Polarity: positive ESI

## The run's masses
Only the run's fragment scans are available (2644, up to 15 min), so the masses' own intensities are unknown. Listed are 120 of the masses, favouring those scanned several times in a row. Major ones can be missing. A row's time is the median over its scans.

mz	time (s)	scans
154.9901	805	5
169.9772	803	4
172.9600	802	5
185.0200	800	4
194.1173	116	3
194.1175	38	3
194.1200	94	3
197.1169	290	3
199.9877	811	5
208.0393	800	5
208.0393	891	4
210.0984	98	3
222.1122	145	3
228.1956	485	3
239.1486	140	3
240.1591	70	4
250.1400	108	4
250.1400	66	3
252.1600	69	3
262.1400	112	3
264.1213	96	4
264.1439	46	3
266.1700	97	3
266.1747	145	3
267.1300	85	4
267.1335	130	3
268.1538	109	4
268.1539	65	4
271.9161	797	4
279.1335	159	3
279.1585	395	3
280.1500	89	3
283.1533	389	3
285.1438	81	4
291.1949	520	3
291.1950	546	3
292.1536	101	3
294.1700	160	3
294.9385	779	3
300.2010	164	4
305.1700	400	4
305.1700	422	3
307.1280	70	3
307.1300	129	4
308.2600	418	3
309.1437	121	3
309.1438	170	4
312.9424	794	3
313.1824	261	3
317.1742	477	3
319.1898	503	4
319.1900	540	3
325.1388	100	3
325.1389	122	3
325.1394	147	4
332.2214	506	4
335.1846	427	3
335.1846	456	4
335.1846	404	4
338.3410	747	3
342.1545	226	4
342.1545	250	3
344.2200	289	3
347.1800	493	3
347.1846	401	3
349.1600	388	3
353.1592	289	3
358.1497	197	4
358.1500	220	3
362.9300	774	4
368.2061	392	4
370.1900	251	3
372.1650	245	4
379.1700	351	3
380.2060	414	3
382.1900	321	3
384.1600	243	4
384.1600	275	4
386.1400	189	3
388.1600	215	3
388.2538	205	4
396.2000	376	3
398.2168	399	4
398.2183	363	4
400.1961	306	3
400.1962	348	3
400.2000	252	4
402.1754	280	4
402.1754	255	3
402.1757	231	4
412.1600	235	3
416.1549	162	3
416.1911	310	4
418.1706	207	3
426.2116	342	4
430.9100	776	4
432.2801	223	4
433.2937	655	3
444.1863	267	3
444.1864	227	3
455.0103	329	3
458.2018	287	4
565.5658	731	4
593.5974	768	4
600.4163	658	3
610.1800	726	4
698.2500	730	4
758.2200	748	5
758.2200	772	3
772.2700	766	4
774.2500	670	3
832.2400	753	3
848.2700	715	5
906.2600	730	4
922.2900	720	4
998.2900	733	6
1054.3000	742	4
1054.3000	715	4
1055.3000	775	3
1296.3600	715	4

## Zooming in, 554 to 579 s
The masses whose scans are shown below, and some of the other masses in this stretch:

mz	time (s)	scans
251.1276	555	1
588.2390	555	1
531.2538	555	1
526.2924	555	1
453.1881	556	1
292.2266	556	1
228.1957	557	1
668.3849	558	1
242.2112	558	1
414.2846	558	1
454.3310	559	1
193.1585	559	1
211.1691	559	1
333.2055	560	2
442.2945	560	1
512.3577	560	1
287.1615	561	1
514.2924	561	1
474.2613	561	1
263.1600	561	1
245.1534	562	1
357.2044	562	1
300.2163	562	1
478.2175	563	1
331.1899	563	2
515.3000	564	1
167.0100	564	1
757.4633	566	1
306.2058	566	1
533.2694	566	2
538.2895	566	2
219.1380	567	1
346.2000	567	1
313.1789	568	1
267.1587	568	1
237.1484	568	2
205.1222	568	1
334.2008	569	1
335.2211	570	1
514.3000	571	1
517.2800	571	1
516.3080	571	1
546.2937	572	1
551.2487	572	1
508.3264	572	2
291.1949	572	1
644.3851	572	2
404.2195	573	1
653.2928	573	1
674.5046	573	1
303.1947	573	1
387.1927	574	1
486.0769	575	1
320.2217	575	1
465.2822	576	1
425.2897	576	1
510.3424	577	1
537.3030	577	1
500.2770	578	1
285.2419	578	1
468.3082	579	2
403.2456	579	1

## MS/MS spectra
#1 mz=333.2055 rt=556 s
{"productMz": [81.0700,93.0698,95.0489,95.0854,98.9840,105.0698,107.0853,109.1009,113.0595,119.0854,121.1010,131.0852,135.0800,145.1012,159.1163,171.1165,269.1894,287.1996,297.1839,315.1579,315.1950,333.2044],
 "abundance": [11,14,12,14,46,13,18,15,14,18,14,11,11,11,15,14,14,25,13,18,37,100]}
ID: Ion formula C20H29O4+; adduct and structure open. Estimated probability 1.00.
Assigned peaks:
- m/z 333.2044 precursor
- m/z 315.1950 C20H27O3+
- m/z 297.1839 C20H25O2+
- m/z 287.1996 C19H27O2+
- m/z 269.1894 C19H25O+
- m/z 171.1165 C13H15+
- m/z 159.1163 C12H15+
- m/z 135.0800 C9H11O+
- m/z 131.0852 C10H11+
- m/z 119.0854 C9H11+
- m/z 113.0595 C6H9O2+
- m/z 109.1009 C8H13+
- m/z 107.0853 C8H11+
- m/z 105.0698 C8H9+
- m/z 95.0854 C7H11+
- m/z 95.0489 C6H7O+
- m/z 93.0698 C7H9+
- m/z 81.0700 C6H9+

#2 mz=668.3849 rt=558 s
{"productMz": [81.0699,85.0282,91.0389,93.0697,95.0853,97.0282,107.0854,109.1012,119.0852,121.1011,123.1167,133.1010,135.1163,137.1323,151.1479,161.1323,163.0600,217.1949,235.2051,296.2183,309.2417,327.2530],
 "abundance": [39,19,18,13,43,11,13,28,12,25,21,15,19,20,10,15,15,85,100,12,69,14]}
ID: Tentative composition C31H58NO14+.
Assigned peaks:
- m/z 327.2530 C19H35O4+
- m/z 309.2417 C19H33O3+
- m/z 235.2051 C16H27O+
- m/z 217.1949 C16H25+
- m/z 163.0600 C6H11O5+
- m/z 161.1323 C12H17+
- m/z 151.1479 C11H19+
- m/z 137.1323 C10H17+
- m/z 135.1163 C10H15+
- m/z 123.1167 C9H15+
- m/z 119.0852 C9H11+
- m/z 109.1012 C8H13+
- m/z 107.0854 C8H11+
- m/z 97.0282 C5H5O2+
- m/z 95.0853 C7H11+
- m/z 93.0697 C7H9+
- m/z 91.0389 C3H7O3+
- m/z 85.0282 C4H5O2+
- m/z 81.0699 C6H9+

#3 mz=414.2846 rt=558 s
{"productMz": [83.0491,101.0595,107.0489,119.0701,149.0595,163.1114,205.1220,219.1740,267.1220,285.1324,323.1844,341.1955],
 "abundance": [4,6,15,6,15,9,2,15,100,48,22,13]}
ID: Ion formula C22H40NO6+; adduct and structure open. Some main peaks are unassigned, so the spectrum may be mixed.

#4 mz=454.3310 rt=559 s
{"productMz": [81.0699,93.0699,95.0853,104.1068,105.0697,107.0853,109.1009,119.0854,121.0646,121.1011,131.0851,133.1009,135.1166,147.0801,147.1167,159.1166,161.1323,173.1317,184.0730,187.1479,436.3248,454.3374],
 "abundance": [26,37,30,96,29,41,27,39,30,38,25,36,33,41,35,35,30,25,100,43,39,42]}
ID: Low-mass fragments fit 173.1317 C13H17+, 161.1323 C12H17+, 159.1166 C12H15+, 147.1167 C11H15+, 135.1166 C10H15+, 131.0851 C10H11+, 121.0646 C8H9O+, 119.0854 C9H11+, 109.1009 C8H13+, 107.0853 C8H11+, 105.0697 C8H9+, 104.1068 C5H14NO+, 95.0853 C7H11+, 93.0699 C7H9+, 81.0699 C6H9+. Possible markers: 104.1068 (choline).

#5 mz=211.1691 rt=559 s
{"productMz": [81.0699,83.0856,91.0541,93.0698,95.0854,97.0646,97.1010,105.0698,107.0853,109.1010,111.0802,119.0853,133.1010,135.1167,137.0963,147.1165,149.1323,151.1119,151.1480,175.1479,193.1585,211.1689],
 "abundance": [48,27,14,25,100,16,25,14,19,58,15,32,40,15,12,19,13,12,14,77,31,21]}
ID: Probably FA 13:1;O, C13H24O3, as [M+H-H2O]+. Estimated probability 0.72.
Assigned peaks:
- m/z 211.1689 precursor
- m/z 193.1585 C13H21O+
- m/z 175.1479 C13H19+
- m/z 151.1480 C11H19+
- m/z 151.1119 C10H15O+
- m/z 149.1323 C11H17+
- m/z 147.1165 C11H15+
- m/z 137.0963 C9H13O+
- m/z 135.1167 C10H15+
- m/z 111.0802 C7H11O+
- m/z 109.1010 C8H13+
- m/z 107.0853 C8H11+
- m/z 105.0698 C8H9+
- m/z 97.1010 C7H13+
- m/z 97.0646 C6H9O+
- m/z 95.0854 C7H11+
- m/z 93.0698 C7H9+
- m/z 91.0541 C7H7+
- m/z 83.0856 C6H11+
- m/z 81.0699 C6H9+

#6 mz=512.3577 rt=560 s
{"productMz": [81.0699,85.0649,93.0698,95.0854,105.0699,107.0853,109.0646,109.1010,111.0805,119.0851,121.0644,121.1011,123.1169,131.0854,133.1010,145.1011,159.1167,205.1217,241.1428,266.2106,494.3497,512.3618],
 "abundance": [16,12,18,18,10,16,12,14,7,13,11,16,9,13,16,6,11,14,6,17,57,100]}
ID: Low-mass fragments fit 159.1167 C12H15+, 131.0854 C10H11+, 123.1169 C9H15+, 119.0851 C9H11+, 111.0805 C7H11O+, 109.1010 C8H13+, 109.0646 C7H9O+, 107.0853 C8H11+, 105.0699 C8H9+, 95.0854 C7H11+, 93.0698 C7H9+, 85.0649 C5H9O+, 81.0699 C6H9+.

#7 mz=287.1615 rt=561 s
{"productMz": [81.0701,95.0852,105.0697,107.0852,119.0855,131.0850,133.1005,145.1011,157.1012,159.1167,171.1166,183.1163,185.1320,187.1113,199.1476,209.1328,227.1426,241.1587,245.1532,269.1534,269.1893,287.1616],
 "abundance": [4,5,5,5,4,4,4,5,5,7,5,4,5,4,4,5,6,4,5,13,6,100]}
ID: Low-mass fragments fit 159.1167 C12H15+, 131.0850 C10H11+, 119.0855 C9H11+, 107.0852 C8H11+, 105.0697 C8H9+, 95.0852 C7H11+, 81.0701 C6H9+.

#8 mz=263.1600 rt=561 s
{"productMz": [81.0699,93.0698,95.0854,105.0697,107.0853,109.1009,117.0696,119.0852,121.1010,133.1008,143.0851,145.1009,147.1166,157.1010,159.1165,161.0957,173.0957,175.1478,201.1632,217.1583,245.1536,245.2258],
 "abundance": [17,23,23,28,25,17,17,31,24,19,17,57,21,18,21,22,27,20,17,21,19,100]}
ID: Low-mass fragments fit 109.1009 C8H13+, 107.0853 C8H11+, 95.0854 C7H11+, 93.0698 C7H9+, 81.0699 C6H9+.

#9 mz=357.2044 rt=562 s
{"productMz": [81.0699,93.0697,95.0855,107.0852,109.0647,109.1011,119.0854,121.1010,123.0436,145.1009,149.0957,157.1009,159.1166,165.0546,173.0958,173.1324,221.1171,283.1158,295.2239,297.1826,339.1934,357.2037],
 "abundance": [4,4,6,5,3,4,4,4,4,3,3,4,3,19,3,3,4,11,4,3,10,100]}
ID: C20H30NaO4+; most likely C20H30O4 as [M+Na]+. No structure assigned. A better scan would help confirm this. Estimated probability 0.71.
Assigned peaks:
- m/z 357.2037 precursor
- m/z 339.1934 C20H28NaO3+
- m/z 297.1826 C18H26NaO2+
- m/z 221.1171 C13H17O3+
- m/z 173.1324 C13H17+
- m/z 173.0958 C12H13O+
- m/z 165.0546 C9H9O3+
- m/z 159.1166 C12H15+
- m/z 157.1009 C12H13+
- m/z 149.0957 C10H13O+
- m/z 123.0436 C7H7O2+
- m/z 119.0854 C9H11+
- m/z 109.1011 C8H13+
- m/z 109.0647 C7H9O+
- m/z 107.0852 C8H11+
- m/z 95.0855 C7H11+
- m/z 93.0697 C7H9+
- m/z 81.0699 C6H9+

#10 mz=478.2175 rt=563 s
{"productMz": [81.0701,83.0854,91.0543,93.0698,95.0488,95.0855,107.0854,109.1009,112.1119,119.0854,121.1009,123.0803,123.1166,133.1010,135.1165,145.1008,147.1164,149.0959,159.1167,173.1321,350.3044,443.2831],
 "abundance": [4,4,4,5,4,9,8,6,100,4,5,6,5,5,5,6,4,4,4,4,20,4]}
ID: Ranked ion formulas (unconfirmed): C23H32N3O8+, score 0.30. Low-mass fragments fit 123.0803 C8H11O+, 112.1119 C7H14N+, 109.1009 C8H13+, 107.0854 C8H11+, 95.0855 C7H11+, 93.0698 C7H9+.

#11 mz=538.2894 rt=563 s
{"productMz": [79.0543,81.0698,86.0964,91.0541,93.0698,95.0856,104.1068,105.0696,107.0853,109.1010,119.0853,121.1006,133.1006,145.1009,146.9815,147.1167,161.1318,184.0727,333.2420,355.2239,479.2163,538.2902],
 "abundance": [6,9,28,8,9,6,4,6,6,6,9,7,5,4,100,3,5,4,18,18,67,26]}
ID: C26H46NNaO7P+; most likely C26H46NO7P as [M+Na]+. No structure assigned. Estimated probability 0.96. Likely class: Glycerophospholipids.
Assigned peaks:
- m/z 538.2902 precursor
- m/z 479.2163 C23H37NaO7P+
- m/z 333.2420 C21H33O3+
- m/z 161.1318 C12H17+
- m/z 146.9815 C2H5NaO4P+
- m/z 119.0853 C9H11+
- m/z 109.1010 C8H13+
- m/z 107.0853 C8H11+
- m/z 105.0696 C8H9+
- m/z 95.0856 C7H11+
- m/z 93.0698 C7H9+
- m/z 91.0541 C7H7+
- m/z 86.0964 C5H12N+
- m/z 81.0698 C6H9+
- m/z 79.0543 C6H7+

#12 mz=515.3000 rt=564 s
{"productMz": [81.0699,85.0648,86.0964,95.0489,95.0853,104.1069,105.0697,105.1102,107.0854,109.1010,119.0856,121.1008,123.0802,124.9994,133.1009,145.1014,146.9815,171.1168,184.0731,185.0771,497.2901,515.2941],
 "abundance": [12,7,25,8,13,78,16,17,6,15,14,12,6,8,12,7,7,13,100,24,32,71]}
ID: Neutral losses: H2O to 497.2901. Low-mass fragments fit 171.1168 C13H15+, 123.0802 C8H11O+, 119.0856 C9H11+, 109.1010 C8H13+, 107.0854 C8H11+, 105.0697 C8H9+, 104.1069 C5H14NO+, 95.0853 C7H11+, 95.0489 C6H7O+, 86.0964 C5H12N+, 85.0648 C5H9O+, 81.0699 C6H9+. Possible markers: 104.1069 (choline).

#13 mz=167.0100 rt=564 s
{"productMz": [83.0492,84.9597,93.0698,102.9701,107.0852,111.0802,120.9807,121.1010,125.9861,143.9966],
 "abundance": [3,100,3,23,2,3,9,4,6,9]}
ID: Likely calcium adduct ion: CaC3H8N2O2Na+. Estimated probability 0.86.

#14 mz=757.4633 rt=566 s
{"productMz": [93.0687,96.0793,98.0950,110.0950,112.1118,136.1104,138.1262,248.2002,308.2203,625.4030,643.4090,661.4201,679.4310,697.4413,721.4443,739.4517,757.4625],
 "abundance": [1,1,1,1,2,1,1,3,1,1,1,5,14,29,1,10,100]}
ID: C42H65N2O10+; most likely C42H64N2O10 as [M+H]+. No structure assigned. Estimated probability 0.74.
Assigned peaks:
- m/z 757.4625 precursor
- m/z 739.4517 C42H63N2O9+
- m/z 697.4413 C40H61N2O8+
- m/z 679.4310 C40H59N2O7+
- m/z 661.4201 C40H57N2O6+
- m/z 643.4090 C40H55N2O5+
- m/z 248.2002 C16H26NO+
- m/z 112.1118 C7H14N+
Ranked candidates for C42H64N2O10 [M+H]+:
- CNCCNCC1(O)C2OC(=O)C=C2C2C(CC3(O)C2(C)CCC2C3(O)CC3CC(C(C)C4CCCC4)CCC4C(O)CCC2(C=O)C34OC(C)=O)C1O (in silico) 0.05
- CNCCNCC1(O)C2OC(=O)C=C2C2C(CC3(OC(C)=O)C2(C)CCC2C3(O)CC3CC(C(C)C4CCCC4)CCC4C(O)CCC2(C=O)C34O)C1O (in silico) 0.03
- CNCCNCC1(O)C2OC(=O)C=C2C2C(CC3(O)C2(C)CCC2C3(O)CC3CC(C(C)C4CCCC4)CCC4C(OC(C)=O)CCC2(C=O)C34O)C1O (in silico) 0.03
- other 0.89

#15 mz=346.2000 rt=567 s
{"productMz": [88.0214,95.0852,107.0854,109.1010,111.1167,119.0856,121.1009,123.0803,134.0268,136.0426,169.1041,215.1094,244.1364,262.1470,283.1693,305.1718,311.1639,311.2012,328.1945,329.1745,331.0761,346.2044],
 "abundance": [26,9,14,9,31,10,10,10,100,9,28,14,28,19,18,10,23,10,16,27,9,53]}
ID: Neutral losses: NH3 to 329.1745, H2O + NH3 to 311.1639. Low-mass fragments fit 123.0803 C8H11O+, 119.0856 C9H11+, 111.1167 C8H15+, 109.1010 C8H13+, 107.0854 C8H11+, 95.0852 C7H11+.

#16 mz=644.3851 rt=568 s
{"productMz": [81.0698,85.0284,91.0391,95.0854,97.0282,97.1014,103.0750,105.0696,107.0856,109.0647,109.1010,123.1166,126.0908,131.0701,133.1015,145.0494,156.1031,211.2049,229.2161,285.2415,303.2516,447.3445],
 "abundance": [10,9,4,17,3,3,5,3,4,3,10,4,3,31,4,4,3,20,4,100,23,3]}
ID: Tentative composition C29H58NO14+.
Assigned peaks:
- m/z 303.2516 C17H35O4+
- m/z 285.2415 C17H33O3+
- m/z 211.2049 C14H27O+
- m/z 145.0494 C6H9O4+
- m/z 131.0701 C6H11O3+
- m/z 123.1166 C9H15+
- m/z 109.1010 C8H13+
- m/z 103.0750 C5H11O2+
- m/z 95.0854 C7H11+
- m/z 91.0391 C3H7O3+
- m/z 85.0284 C4H5O2+
- m/z 81.0698 C6H9+

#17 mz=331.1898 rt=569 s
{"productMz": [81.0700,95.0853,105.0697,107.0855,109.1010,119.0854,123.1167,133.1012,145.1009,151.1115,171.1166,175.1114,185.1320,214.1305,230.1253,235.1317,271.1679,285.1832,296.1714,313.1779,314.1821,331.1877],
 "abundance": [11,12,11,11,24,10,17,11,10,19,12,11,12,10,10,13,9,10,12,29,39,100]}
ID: Neutral losses: H2O to 313.1779, CH2O2 to 285.1832, C2H4O2 to 271.1679, C6H10O4 to 185.1320. Low-mass fragments fit 171.1166 C13H15+, 151.1115 C10H15O+, 123.1167 C9H15+, 119.0854 C9H11+, 109.1010 C8H13+, 107.0855 C8H11+, 105.0697 C8H9+, 95.0853 C7H11+, 81.0700 C6H9+.

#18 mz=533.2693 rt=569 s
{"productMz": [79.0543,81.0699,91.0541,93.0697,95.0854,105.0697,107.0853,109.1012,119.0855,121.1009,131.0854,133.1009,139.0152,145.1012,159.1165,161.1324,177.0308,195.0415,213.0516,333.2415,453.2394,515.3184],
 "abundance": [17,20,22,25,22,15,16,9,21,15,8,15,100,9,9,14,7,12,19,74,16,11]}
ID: Ranked ion formulas (unconfirmed): C26H46O7PS+, score 0.10. Low-mass fragments fit 161.1324 C12H17+, 159.1165 C12H15+, 131.0854 C10H11+, 119.0855 C9H11+, 109.1012 C8H13+, 107.0853 C8H11+, 105.0697 C8H9+, 95.0854 C7H11+, 93.0697 C7H9+, 91.0541 C7H7+, 81.0699 C6H9+, 79.0543 C6H7+. Possible markers: 91.0541 (benzyl or tropylium).

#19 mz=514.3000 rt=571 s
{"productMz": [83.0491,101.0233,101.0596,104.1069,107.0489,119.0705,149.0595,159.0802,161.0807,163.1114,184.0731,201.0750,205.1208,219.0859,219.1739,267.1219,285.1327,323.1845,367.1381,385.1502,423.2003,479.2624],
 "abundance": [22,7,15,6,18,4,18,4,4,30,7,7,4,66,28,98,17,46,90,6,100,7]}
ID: C26H44NO9+; most likely C26H40O9 as [M+NH4]+. No structure assigned. Estimated probability 0.97. Likely class: Benzene and substituted derivatives.
Assigned peaks:
- m/z 479.2624 C26H39O8+
- m/z 385.1502 C18H25O9+
- m/z 323.1845 C18H27O5+
- m/z 285.1327 C14H21O6+
- m/z 267.1219 C14H19O5+
- m/z 219.1739 C15H23O+
- m/z 219.0859 C9H15O6+
- m/z 201.0750 C9H13O5+
- m/z 163.1114 C11H15O+
- m/z 161.0807 C7H13O4+
- m/z 149.0595 C9H9O2+
- m/z 119.0705 C5H11O3+
- m/z 107.0489 C7H7O+
- m/z 101.0596 C5H9O2+
- m/z 101.0233 C4H5O3+
- m/z 83.0491 C5H7O+
Ranked candidates for C26H40O9 [M+NH4]+:
- CC(C)(C)c1cc(CCC(=O)OCC(CO)(CO)COC(=O)CCC(=O)O)cc(C(C)(C)C)c1O (in silico) 0.17
- other 0.83

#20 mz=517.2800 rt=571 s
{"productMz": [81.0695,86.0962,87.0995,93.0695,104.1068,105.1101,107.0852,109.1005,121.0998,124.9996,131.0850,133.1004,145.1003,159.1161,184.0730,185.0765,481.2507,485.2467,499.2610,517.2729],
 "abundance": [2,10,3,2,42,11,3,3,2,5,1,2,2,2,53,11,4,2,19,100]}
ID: Low-mass fragments fit 109.1005 C8H13+, 107.0852 C8H11+, 104.1068 C5H14NO+, 86.0962 C5H12N+. Possible markers: 104.1068 (choline).

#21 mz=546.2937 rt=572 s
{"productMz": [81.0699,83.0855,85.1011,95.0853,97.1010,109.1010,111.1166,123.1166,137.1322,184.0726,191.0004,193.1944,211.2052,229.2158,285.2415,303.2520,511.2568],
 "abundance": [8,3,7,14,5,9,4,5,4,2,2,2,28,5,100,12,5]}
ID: A weak lead: SQMG 14:0, C23H44O11S, [M+NH4]+. Estimated probability 0.67.
Assigned peaks:
- m/z 511.2568 C23H43O10S+
- m/z 303.2520 C17H35O4+
- m/z 285.2415 C17H33O3+
- m/z 229.2158 C14H29O2+
- m/z 211.2052 C14H27O+
- m/z 123.1166 C9H15+
- m/z 111.1166 C8H15+
- m/z 109.1010 C8H13+
- m/z 97.1010 C7H13+
- m/z 95.0853 C7H11+
- m/z 85.1011 C6H13+
- m/z 81.0699 C6H9+

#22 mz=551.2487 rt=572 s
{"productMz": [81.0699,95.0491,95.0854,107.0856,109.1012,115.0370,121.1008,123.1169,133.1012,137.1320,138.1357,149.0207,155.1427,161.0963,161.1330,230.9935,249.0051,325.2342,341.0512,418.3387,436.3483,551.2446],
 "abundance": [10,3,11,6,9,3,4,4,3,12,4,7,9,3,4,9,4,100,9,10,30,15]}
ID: Appears at about the same time as scan 21, and the two masses fit one molecule, C23H44O11S, as [M+NH4]+ there and [M+Na]+ here. A weak lead: SQMG 14:0, C23H44O11S, [M+Na]+. Estimated probability 0.67.
Assigned peaks:
- m/z 551.2446 precursor
- m/z 341.0512 C9H18NaO10S+
- m/z 325.2342 C17H34NaO4+
- m/z 230.9935 C6H8NaO6S+
- m/z 155.1427 C10H19O+
- m/z 137.1320 C10H17+
- m/z 109.1012 C8H13+
- m/z 107.0856 C8H11+
- m/z 95.0854 C7H11+
- m/z 81.0699 C6H9+

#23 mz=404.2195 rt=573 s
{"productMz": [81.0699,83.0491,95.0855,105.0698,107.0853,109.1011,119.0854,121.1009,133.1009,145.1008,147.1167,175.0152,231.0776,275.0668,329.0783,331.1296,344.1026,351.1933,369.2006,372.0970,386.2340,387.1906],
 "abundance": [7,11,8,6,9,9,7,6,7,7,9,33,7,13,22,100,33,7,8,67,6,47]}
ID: Tentative composition C21H35KNO4+. Another ion of the same compound would help confirm this. Estimated probability 0.77.
Assigned peaks:
- m/z 387.1906 C21H32KO4+
- m/z 351.1933 C18H32KO4+
- m/z 331.1296 C17H24KO4+
- m/z 275.0668 C13H16KO4+
- m/z 231.0776 C12H16KO2+
- m/z 175.0152 C8H8KO2+
- m/z 147.1167 C11H15+
- m/z 119.0854 C9H11+
- m/z 109.1011 C8H13+
- m/z 107.0853 C8H11+
- m/z 105.0698 C8H9+
- m/z 95.0855 C7H11+
- m/z 83.0491 C5H7O+
- m/z 81.0699 C6H9+

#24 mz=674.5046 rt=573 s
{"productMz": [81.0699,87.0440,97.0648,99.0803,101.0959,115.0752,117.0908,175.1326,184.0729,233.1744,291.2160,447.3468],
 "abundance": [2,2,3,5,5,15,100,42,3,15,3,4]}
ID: Likely PPG (11), CC(O)COC(C)COC(C)COC(C)COC(C)COC(C)COC(C)COC(C)COC(C)COC(C)COC(C)CO (C33H68O12, [M+NH4]+). Estimated probability 0.71. Likely class: Organooxygen compounds.
Assigned peaks:
- m/z 233.1744 C12H25O4+
- m/z 175.1326 C9H19O3+
- m/z 117.0908 C6H13O2+
- m/z 115.0752 C6H11O2+
- m/z 101.0959 C6H13O+
- m/z 99.0803 C6H11O+
Ranked candidates for C33H68O12 [M+NH4]+:
- PPG (11), CC(O)COC(C)COC(C)COC(C)COC(C)COC(C)COC(C)COC(C)COC(C)COC(C)COC(C)CO 0.71
- other 0.29

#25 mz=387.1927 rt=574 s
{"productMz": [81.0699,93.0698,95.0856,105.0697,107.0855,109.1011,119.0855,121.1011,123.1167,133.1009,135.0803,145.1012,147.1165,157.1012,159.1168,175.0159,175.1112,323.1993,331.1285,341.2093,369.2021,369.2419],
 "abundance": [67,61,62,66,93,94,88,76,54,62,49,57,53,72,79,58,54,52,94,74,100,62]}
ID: C21H32KO4+; most likely C21H32O4 as [M+K]+. No structure assigned. Estimated probability 0.86.
Assigned peaks:
- m/z 331.1285 C17H24KO4+
- m/z 175.1112 C12H15O+
- m/z 175.0159 C8H8KO2+
- m/z 159.1168 C12H15+
- m/z 157.1012 C12H13+
- m/z 147.1165 C11H15+
- m/z 135.0803 C9H11O+
- m/z 123.1167 C9H15+
- m/z 119.0855 C9H11+
- m/z 109.1011 C8H13+
- m/z 107.0855 C8H11+
- m/z 105.0697 C8H9+
- m/z 95.0856 C7H11+
- m/z 93.0698 C7H9+
- m/z 81.0699 C6H9+

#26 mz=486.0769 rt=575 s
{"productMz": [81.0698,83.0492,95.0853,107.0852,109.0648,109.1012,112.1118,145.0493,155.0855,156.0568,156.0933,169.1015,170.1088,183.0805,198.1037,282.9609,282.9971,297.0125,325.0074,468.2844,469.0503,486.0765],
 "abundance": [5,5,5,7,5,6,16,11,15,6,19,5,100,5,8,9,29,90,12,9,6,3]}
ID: Neutral losses: C8H13NO5 to 282.9971. Low-mass fragments fit 155.0855 C12H11+, 112.1118 C7H14N+, 109.1012 C8H13+, 107.0852 C8H11+, 83.0492 C5H7O+, 81.0698 C6H9+.

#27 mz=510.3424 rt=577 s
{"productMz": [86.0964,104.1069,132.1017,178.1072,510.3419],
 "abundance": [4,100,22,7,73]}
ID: [M+H]+ of C28H47NO7; probably LDGCC 18:4, CCC=CCC=CCC=CCC=CCCCCC(=O)OCC(O)COC(OCC[N+](C)(C)C)C(=O)[O-] or a near isomer. Estimated probability 0.78. Likely class: Fatty Acyls.
Assigned peaks:
- m/z 510.3419 precursor
- m/z 178.1072 C7H16NO4+
- m/z 132.1017 C6H14NO2+
- m/z 104.1069 C5H14NO+
- m/z 86.0964 C5H12N+

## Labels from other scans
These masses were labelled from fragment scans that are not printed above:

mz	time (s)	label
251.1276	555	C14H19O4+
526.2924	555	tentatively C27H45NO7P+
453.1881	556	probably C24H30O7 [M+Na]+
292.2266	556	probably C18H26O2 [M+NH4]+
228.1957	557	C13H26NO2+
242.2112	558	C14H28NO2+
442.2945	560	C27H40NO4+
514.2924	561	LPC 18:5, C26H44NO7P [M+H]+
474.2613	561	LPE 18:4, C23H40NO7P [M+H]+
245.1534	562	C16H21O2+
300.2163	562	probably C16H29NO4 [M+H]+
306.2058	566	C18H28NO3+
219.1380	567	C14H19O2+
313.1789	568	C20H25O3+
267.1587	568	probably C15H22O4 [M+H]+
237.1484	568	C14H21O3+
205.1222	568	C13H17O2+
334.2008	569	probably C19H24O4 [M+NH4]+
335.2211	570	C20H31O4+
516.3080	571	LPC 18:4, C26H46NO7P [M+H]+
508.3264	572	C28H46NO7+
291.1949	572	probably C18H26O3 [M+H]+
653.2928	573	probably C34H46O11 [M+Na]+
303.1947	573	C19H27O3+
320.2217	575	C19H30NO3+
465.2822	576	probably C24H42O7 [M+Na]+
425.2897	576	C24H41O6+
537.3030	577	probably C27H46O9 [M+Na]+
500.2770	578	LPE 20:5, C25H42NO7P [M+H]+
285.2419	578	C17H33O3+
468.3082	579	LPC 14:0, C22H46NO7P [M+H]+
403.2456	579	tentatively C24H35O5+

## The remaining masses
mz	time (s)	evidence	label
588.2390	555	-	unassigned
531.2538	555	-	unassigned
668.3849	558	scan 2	tentatively C31H58NO14+
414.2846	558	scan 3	probably C22H40NO6+ (the spectrum may be mixed)
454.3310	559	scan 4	unassigned
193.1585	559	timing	probably [M+H-2H2O]+ of the molecule that gives 211.1691 (likely FA 13:1;O)
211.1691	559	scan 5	likely FA 13:1;O, C13H24O3 [M+H-H2O]+
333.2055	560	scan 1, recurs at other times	C20H29O4+ (perhaps background, or a peak's tail)
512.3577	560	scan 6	unassigned
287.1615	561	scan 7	unassigned
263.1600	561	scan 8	unassigned
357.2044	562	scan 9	probably C20H30O4 [M+Na]+
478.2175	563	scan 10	unassigned
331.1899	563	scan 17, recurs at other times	unassigned (perhaps background, or a peak's tail)
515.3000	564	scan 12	unassigned
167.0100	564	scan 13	probably a calcium adduct ion
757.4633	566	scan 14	probably C42H64N2O10 [M+H]+
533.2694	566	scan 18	unassigned
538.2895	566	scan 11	probably C26H46NO7P [M+Na]+
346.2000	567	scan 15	unassigned
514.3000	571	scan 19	probably C26H40O9 [M+NH4]+
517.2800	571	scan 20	unassigned
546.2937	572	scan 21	tentatively SQMG 14:0, C23H44O11S [M+NH4]+
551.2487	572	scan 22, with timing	probably [M+Na]+ of the molecule that gives 546.2937 (tentatively SQMG 14:0)
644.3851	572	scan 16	tentatively C29H58NO14+
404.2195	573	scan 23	tentatively C21H35KNO4+
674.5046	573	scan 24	likely PPG (11), C33H68O12 [M+NH4]+, usually a lab contaminant
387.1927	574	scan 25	probably C21H32O4 [M+K]+
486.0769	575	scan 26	unassigned
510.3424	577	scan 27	likely LDGCC 18:4 or an isomer, C28H47NO7 [M+H]+

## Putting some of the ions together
- At 559 s, 2 masses probably come from one molecule, likely FA 13:1;O (C13H24O3): 211.1691 [M+H-H2O]+ and 193.1585 [M+H-2H2O]+.
- At 572 s, 2 masses probably come from one molecule, tentatively SQMG 14:0 (C23H44O11S): 546.2937 [M+NH4]+ and 551.2487 [M+Na]+.